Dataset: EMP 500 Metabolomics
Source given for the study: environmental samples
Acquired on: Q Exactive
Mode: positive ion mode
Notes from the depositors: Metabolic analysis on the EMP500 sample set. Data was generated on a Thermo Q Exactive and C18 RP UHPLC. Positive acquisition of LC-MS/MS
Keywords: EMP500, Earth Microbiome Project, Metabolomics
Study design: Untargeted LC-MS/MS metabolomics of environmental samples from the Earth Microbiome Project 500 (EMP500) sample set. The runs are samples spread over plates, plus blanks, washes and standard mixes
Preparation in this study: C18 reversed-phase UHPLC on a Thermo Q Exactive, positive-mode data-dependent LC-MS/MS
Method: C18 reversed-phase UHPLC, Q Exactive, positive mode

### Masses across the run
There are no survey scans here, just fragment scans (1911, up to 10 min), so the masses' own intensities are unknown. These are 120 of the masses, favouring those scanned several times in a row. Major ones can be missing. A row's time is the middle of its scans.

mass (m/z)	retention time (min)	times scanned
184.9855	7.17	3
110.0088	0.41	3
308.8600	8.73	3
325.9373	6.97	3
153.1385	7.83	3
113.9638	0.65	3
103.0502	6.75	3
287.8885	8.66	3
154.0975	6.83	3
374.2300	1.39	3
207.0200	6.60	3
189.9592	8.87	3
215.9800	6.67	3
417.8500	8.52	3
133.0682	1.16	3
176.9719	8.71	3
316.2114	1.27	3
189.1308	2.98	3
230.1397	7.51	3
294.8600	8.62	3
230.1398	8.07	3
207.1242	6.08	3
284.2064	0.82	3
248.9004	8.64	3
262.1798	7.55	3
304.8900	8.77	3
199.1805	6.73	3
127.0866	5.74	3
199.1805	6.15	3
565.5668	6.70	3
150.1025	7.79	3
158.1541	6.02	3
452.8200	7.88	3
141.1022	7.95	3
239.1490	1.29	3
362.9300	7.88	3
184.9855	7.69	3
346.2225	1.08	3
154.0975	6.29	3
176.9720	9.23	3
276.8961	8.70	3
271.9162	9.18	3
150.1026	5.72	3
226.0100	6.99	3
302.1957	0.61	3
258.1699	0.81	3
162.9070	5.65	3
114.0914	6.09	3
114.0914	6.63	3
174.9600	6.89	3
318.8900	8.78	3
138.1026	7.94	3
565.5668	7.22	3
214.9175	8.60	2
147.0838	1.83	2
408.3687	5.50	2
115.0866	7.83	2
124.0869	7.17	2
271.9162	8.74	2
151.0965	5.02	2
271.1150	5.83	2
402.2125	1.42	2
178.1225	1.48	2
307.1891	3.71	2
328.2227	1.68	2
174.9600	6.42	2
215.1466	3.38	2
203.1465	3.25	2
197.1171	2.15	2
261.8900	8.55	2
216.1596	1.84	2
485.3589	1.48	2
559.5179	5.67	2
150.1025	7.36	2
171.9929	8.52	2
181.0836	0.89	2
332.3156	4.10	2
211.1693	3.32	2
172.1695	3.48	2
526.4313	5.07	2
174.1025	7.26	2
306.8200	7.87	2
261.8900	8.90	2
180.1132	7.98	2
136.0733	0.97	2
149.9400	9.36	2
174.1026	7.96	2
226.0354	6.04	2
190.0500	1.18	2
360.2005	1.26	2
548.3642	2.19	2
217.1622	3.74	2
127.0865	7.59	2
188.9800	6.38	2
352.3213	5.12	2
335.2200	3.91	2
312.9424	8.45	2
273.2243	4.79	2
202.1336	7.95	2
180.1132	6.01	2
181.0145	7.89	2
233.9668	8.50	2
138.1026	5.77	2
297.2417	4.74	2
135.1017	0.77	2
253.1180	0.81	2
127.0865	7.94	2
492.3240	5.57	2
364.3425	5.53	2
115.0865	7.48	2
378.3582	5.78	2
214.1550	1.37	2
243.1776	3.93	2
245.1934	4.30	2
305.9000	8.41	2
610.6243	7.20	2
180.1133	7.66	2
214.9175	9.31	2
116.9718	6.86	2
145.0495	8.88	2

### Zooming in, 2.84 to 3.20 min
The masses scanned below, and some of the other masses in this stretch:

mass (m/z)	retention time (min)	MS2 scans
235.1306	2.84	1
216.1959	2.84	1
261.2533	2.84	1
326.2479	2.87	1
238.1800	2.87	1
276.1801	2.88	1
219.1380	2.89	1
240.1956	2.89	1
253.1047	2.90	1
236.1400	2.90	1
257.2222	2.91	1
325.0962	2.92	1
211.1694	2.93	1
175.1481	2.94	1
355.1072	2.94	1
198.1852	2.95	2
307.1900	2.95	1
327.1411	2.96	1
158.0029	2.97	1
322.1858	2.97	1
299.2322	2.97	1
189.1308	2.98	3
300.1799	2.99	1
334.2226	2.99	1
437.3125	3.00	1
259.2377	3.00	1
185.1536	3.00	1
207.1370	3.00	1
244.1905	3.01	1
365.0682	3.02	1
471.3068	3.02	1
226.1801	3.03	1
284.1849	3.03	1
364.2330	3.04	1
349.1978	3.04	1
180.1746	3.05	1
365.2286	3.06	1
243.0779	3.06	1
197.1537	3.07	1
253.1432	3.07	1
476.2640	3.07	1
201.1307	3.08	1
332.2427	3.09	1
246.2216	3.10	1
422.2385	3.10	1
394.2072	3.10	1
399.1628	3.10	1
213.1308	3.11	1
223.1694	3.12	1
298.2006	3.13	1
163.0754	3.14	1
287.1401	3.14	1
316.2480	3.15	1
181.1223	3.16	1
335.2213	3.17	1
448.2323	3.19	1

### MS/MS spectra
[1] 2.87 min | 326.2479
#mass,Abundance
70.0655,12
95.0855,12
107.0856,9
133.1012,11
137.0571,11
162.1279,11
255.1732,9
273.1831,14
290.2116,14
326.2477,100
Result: Fragments with one fitting formula: 162.1279 C11H16N+, 133.1012 C10H13+, 107.0856 C8H11+, 95.0855 C7H11+, 70.0655 C4H8N+. Commonly read as 70.0655 (proline immonium), though other structures fit.

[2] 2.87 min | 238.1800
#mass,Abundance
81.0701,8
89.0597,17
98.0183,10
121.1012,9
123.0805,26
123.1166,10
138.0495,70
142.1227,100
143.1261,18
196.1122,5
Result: Likely formula C14H23NO2 ([M+H]+, ion C14H24NO2+). A better scan would help confirm this. (p = 0.76)

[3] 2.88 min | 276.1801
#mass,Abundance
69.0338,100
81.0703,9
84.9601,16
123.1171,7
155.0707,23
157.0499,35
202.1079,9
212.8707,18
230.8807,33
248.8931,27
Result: Peaks explained: 202.1079 C9H16NO4+, 123.1171 C9H15+, 81.0703 C6H9+, 69.0338 C4H5O+. Tentative composition C13H26NO5+. Much of the strong signal is not assigned to this ion.

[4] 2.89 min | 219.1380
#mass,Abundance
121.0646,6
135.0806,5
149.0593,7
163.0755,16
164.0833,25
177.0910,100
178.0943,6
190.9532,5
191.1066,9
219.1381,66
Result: Peaks explained: 191.1066 C12H15O2+, 177.0910 C11H13O2+, 163.0755 C10H11O2+. Ion formula C14H19O2+; adduct and structure open. (p = 0.99)

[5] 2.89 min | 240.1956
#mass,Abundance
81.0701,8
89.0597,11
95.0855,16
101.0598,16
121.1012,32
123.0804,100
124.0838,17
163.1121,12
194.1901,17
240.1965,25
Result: Assigned ions: 194.1901 C13H24N+, 123.0804 C8H11O+, 121.1012 C9H13+. Ion formula C14H26NO2+; adduct and structure open. (p = 0.98)

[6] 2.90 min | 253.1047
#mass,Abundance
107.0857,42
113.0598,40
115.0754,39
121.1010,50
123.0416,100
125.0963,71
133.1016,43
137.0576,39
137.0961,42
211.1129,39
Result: Assigned product ions: 125.0963 C8H13O+, 123.0416 C5H8NaO2+, 121.1010 C9H13+. Likely formula C11H18O5 ([M+Na]+, ion C11H18NaO5+). (p = 0.79)

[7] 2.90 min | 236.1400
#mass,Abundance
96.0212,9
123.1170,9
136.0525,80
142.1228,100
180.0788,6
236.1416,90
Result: Tentative composition C11H23ClNO2+. A better scan would help confirm this. (p = 0.64).
Ranked candidates for C11H22ClNO2 [M+H]+:
CC1(C)CC(O)CC(C)(C)N1OCCCl (in silico) 10%
not listed 90%

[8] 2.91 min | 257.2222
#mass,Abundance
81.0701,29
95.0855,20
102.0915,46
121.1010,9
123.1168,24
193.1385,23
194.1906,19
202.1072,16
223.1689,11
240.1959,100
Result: Peaks explained: 240.1959 C14H26NO2+, 123.1168 C9H15+, 102.0915 C5H12NO+, 81.0701 C6H9+. Tentative composition C14H29N2O2+. (p = 0.63)

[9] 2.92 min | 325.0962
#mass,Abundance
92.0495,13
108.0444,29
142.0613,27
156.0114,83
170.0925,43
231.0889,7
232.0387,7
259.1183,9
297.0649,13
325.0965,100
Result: Fragments: 170.0925 C7H12N3O2+, 156.0114 C6H6NO2S+, 142.0613 C5H8N3O2+, 108.0444 C6H6NO+, 92.0495 C6H6N+. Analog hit: sulfacytine | CCn1ccc(NS(=O)(=O)c2ccc(N)cc2)nc1=O | [M+H]+ | delta +30.0106 | +CH2O. So [M+H]+ of C13H16N4O4S. The scaffold is a hypothesis.

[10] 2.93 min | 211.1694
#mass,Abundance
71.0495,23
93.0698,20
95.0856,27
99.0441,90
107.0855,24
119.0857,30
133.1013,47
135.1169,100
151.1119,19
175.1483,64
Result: Likely formula C13H22O2 ([M+H]+, ion C13H23O2+). (p = 0.95)

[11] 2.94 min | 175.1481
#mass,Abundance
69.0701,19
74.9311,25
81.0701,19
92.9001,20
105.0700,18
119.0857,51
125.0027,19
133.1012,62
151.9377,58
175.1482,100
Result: Assigned product ions: 133.1012 C10H13+, 119.0857 C9H11+, 105.0700 C8H9+, 81.0701 C6H9+, 69.0701 C5H9+. Tentative composition C13H19+.

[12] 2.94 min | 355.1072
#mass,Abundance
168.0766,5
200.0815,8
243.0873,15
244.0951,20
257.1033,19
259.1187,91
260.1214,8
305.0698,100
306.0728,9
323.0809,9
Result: Assigned product ions: 305.0698 C13H13N4O3S+, 259.1187 C13H15N4O2+, 257.1033 C13H13N4O2+. Likely formula C14H18N4O5S ([M+H]+, ion C14H19N4O5S+). (p = 0.97)

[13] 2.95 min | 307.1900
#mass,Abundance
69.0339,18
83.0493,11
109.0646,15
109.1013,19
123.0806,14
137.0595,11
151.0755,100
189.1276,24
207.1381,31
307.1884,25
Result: Tentative composition C18H27O4+. (p = 0.76)

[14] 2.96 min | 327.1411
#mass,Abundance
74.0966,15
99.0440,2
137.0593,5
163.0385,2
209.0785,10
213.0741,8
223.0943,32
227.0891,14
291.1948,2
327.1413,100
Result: Likely formula C14H24O7 ([M+Na]+, ion C14H24NaO7+). A better scan would help confirm this. (p = 0.90).
Ranked candidates for C14H24O7 [M+Na]+:
CCOC(=O)CC(C)OC(=O)CC(C)OC(=O)CC(C)O 21%
6-[4-(4-hydroxybutanoyloxy)butanoyloxy]hexanoic acid, O=C(O)CCCCCOC(=O)CCCOC(=O)CCCO 3%
not listed 76%

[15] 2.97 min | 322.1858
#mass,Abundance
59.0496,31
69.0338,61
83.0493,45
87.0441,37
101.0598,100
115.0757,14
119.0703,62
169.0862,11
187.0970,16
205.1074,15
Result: Comes out with scan 14, and together they fit one molecule, C14H24O7, as [M+Na]+ there and [M+NH4]+ here. The ion is then C14H28NO7+.
Ranked candidates for C14H24O7 [M+NH4]+:
COC(=O)CC(C)OC(=O)CC(C)OC(=O)CC(C)OC 14%
CCC(CC(=O)OC(C)CC(=O)OC)OC(=O)CC(C)O (in silico) 3%
not listed 83%

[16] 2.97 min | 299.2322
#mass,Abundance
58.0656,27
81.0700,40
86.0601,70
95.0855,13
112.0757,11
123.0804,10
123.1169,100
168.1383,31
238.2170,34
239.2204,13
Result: Tentative composition C16H31N2O3+. This ion alone may not settle the call. (p = 0.51)

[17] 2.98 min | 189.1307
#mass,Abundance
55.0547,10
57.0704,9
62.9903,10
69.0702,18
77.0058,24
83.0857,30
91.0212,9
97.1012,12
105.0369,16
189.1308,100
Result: Fragment formulas: 83.0857 C6H11+, 77.0058 C2H5OS+. Ion formula C10H21OS+; adduct and structure open. (p = 1.00)

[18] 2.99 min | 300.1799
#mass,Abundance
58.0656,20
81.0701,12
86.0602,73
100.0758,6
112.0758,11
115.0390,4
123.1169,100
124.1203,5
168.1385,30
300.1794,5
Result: Fragments: 168.1385 C10H18NO+, 123.1169 C9H15+, 86.0602 C4H8NO+, 58.0656 C3H8N+. Ion formula C15H26NO5+; adduct and structure open. (p = 1.00)

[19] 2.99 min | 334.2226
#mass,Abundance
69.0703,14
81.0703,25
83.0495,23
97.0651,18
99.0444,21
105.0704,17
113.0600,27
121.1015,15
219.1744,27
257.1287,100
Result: Ion formula C16H32NO6+; adduct and structure open. (p = 0.91) Class: Organooxygen compounds. A better scan would help confirm this.

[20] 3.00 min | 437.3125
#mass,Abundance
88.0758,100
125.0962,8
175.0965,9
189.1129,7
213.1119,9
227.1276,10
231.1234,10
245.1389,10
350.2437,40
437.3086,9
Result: Peaks explained: 350.2437 C19H32N3O3+, 88.0758 C4H10NO+. Tentative composition C23H41N4O4+. (p = 0.59)

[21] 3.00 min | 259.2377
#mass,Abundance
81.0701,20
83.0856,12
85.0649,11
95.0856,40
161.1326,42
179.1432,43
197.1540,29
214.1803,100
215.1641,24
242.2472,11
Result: Likely formula C14H30N2O2 ([M+H]+, ion C14H31N2O2+). A better scan would help confirm this. (p = 0.75)

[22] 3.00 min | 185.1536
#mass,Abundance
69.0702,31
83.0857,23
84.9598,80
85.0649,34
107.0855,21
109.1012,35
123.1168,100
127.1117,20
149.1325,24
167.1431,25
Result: Fragment formulas: 167.1431 C11H19O+, 149.1325 C11H17+, 123.1168 C9H15+, 109.1012 C8H13+, 85.0649 C5H9O+, 69.0702 C5H9+. Likely formula C11H20O2 ([M+H]+, ion C11H21O2+). (p = 0.93).
Ranked candidates for C11H20O2 [M+H]+:
undecane-2,9-dione, CCC(=O)CCCCCCC(C)=O 10%
CCC(=O)C1(C)CC(O)CC1(C)C 4%
not listed 86%

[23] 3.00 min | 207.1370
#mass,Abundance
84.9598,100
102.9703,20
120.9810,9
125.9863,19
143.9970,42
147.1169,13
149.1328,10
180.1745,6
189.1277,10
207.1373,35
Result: Appears at about the same time as scan 22, and together they fit one molecule, C11H20O2, as [M+H]+ there and [M+Na]+ here. The ion is then C11H20NaO2+.

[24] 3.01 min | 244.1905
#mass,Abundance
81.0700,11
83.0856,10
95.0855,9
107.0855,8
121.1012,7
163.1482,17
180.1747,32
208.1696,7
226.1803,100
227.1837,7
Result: Fragment formulas: 226.1803 C13H24NO2+, 180.1747 C12H22N+. Likely formula C13H25NO3 ([M+H]+, ion C13H26NO3+). (p = 0.99). Class: Fatty Acyls.
Ranked candidates for C13H25NO3 [M+H]+:
13-amino-13-oxotridecanoic acid, NC(=O)CCCCCCCCCCCC(=O)O (in silico) 21%
not listed 79%

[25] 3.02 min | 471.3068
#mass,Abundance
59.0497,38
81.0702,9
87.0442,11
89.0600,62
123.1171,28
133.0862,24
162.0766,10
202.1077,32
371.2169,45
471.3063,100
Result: Assigned product ions: 371.2169 C18H31N2O6+, 59.0497 C3H7O+. Tentative composition C24H43N2O7+. (p = 0.53)

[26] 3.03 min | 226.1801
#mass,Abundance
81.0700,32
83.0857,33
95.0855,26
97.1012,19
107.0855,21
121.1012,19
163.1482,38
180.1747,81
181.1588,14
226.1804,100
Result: Elutes with scan 24, and the two masses fit one molecule, C13H25NO3, as [M+H]+ there and [M+H-H2O]+ here. The ion is then C13H24NO2+.

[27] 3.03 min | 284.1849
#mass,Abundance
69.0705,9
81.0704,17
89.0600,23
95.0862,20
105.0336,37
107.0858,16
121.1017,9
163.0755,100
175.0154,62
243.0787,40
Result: Ion formula C15H26NO4+; adduct and structure open. A better scan would help confirm this. Much of the strong signal is not assigned to this ion.

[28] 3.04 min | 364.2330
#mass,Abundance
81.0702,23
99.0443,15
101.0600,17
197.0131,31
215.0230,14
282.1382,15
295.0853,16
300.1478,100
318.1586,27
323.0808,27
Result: Assigned product ions: 101.0600 C5H9O2+, 99.0443 C5H7O2+, 81.0702 C6H9+. Tentative composition C17H34NO7+. Much of the strong signal is not assigned to this ion.

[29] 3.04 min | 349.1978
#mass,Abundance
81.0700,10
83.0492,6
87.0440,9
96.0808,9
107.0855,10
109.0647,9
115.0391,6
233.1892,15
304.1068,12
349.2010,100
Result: Fragments with one fitting formula: 115.0391 C5H7O3+, 107.0855 C8H11+, 96.0808 C6H10N+, 87.0440 C4H7O2+, 81.0700 C6H9+.

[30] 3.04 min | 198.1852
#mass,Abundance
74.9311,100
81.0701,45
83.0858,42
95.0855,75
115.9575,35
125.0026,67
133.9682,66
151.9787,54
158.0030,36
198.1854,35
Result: Peaks explained: 95.0855 C7H11+, 81.0701 C6H9+. Ion formula C12H24NO+; adduct and structure open.

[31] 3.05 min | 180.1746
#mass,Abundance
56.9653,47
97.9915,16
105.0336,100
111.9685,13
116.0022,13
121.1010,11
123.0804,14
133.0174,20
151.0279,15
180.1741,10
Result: Ion formula C12H22N+; adduct and structure open. A better scan would help confirm this. Much of the strong signal is not assigned to this ion.

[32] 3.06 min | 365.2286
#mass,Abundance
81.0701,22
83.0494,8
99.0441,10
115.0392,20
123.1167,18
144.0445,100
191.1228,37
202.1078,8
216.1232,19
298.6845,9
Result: Fragments with one fitting formula: 123.1167 C9H15+, 115.0392 C5H7O3+, 81.0701 C6H9+.

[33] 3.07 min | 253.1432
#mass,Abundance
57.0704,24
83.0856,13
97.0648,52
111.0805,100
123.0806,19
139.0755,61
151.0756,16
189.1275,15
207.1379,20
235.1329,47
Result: Assigned ions: 139.0755 C8H11O2+, 111.0805 C7H11O+, 97.0648 C6H9O+. Likely formula C14H20O4 ([M+H]+, ion C14H21O4+). (p = 0.96)

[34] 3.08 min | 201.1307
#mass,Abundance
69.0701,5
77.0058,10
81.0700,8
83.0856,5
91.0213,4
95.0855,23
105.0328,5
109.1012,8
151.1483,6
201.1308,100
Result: Ion formula C11H21OS+; adduct and structure open. (p = 0.99)

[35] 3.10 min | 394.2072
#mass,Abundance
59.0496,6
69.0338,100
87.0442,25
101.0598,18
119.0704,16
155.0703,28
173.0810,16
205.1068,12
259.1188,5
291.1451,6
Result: Peaks explained: 155.0703 C8H11O3+, 87.0442 C4H7O2+, 69.0338 C4H5O+. Likely formula C17H28O9 ([M+NH4]+, ion C17H32NO9+). (p = 0.97). Class: Carboxylic acids and derivatives.
Ranked candidates for C17H28O9 [M+NH4]+:
COC(=O)CC(C)OC(=O)CC(C)OC(=O)CC(C)OC(=O)CC(C)O (in silico) 18%
not listed 82%

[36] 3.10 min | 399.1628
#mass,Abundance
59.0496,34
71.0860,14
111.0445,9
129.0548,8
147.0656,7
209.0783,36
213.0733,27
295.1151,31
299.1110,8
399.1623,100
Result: Appears at about the same time as scan 35, and the two masses fit one molecule, C17H28O9, as [M+NH4]+ there and [M+Na]+ here. The ion is then C17H28NaO9+.
Ranked candidates for C17H28O9 [M+Na]+:
COC(=O)CC(C)OC(=O)CC(C)OC(=O)CC(C)OC(=O)CC(C)O (in silico) 16%
COC(C)CC(=O)OC(C)CC(=O)OC(C)CC(=O)OC(C)CC(=O)O (in silico) 3%
not listed 81%

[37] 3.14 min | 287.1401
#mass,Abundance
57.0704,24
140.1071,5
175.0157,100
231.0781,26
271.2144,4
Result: Fragment formulas: 231.0781 C10H16O4P+, 175.0157 C6H8O4P+. Likely formula C14H23O4P ([M+H]+, ion C14H24O4P+). (p = 0.95).
Ranked candidates for C14H23O4P [M+H]+:
(2,4-ditert-butylphenyl) dihydrogen phosphate, CC(C)(C)c1ccc(OP(=O)(O)O)c(C(C)(C)C)c1 33%
(3,5-ditert-butylphenyl) dihydrogen phosphate, CC(C)(C)c1cc(OP(=O)(O)O)cc(C(C)(C)C)c1 5%
not listed 62%

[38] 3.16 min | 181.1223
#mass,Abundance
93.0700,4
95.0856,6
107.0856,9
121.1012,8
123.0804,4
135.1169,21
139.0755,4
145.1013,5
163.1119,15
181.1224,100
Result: Assigned product ions: 163.1119 C11H15O+, 135.1169 C10H15+, 107.0856 C8H11+. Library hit: Dihydroactinidiolide; C11H16O2; [M+H]+; CC1(C)CCCC2(C)OC(=O)C=C12. Class: Organoheterocyclic compounds / Benzofurans.

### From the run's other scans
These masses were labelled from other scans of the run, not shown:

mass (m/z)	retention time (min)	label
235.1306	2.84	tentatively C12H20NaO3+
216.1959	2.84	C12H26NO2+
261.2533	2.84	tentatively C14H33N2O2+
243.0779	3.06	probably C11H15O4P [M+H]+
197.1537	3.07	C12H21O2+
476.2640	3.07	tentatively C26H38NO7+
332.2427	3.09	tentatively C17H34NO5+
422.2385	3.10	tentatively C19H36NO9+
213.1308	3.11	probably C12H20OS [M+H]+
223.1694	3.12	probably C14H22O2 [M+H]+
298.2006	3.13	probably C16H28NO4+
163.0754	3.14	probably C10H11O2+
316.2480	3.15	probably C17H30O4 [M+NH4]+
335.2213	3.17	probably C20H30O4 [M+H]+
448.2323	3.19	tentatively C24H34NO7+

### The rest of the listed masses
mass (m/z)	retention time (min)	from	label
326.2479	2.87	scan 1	unknown
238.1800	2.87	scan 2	probably C14H23NO2 [M+H]+
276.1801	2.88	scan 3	tentatively C13H26NO5+ (the spectrum may be mixed)
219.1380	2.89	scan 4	C14H19O2+
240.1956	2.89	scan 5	C14H26NO2+
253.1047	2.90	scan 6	probably C11H18O5 [M+Na]+
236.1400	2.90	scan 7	tentatively C11H23ClNO2+
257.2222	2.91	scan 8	tentatively C14H29N2O2+
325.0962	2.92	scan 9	probably C13H16N4O4S [M+H]+
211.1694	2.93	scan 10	probably C13H22O2 [M+H]+
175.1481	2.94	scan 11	tentatively C13H19+
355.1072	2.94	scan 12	probably C14H18N4O5S [M+H]+
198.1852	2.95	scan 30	probably C12H24NO+
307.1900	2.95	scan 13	tentatively C18H27O4+
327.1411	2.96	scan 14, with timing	probably [M+Na]+ of the molecule that gives 322.1858 (C14H24O7)
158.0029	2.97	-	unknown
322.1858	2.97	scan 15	probably C14H24O7 [M+NH4]+
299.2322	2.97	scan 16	tentatively C16H31N2O3+
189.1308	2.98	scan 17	C10H21OS+
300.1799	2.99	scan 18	C15H26NO5+
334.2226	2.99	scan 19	probably C16H32NO6+
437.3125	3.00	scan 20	tentatively C23H41N4O4+
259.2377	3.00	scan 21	probably C14H30N2O2 [M+H]+
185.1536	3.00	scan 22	probably C11H20O2 [M+H]+
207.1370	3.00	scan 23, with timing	probably [M+Na]+ of the molecule that gives 185.1536 (C11H20O2)
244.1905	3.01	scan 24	probably C13H25NO3 [M+H]+
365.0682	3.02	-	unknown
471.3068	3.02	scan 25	tentatively C24H43N2O7+
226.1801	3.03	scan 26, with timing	probably [M+H-H2O]+ of the molecule that gives 244.1905 (C13H25NO3)
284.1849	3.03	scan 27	probably C15H26NO4+ (the spectrum may be mixed)
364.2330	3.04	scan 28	tentatively C17H34NO7+ (the spectrum may be mixed)
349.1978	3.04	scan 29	unknown
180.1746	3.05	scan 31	probably C12H22N+ (the spectrum may be mixed)
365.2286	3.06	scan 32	unknown
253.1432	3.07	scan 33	probably C14H20O4 [M+H]+
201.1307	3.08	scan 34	C11H21OS+
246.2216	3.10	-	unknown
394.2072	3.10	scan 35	probably C17H28O9 [M+NH4]+
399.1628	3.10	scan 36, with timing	probably [M+Na]+ of the molecule that gives 394.2072 (C17H28O9)
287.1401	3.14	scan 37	probably C14H23O4P [M+H]+
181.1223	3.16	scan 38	putatively Dihydroactinidiolide, C11H16O2 [M+H]+

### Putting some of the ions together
- At 2.97 min, 2 masses probably come from one molecule, C14H24O7: 322.1858 [M+NH4]+ and 327.1411 [M+Na]+.
- At 3.00 min, 2 masses probably come from one molecule, C11H20O2: 185.1536 [M+H]+ and 207.1370 [M+Na]+.
- At 3.01 min, 2 masses probably come from one molecule, C13H25NO3: 244.1905 [M+H]+ and 226.1801 [M+H-H2O]+.
- At 3.10 min, 2 masses probably come from one molecule, C17H28O9: 394.2072 [M+NH4]+ and 399.1628 [M+Na]+.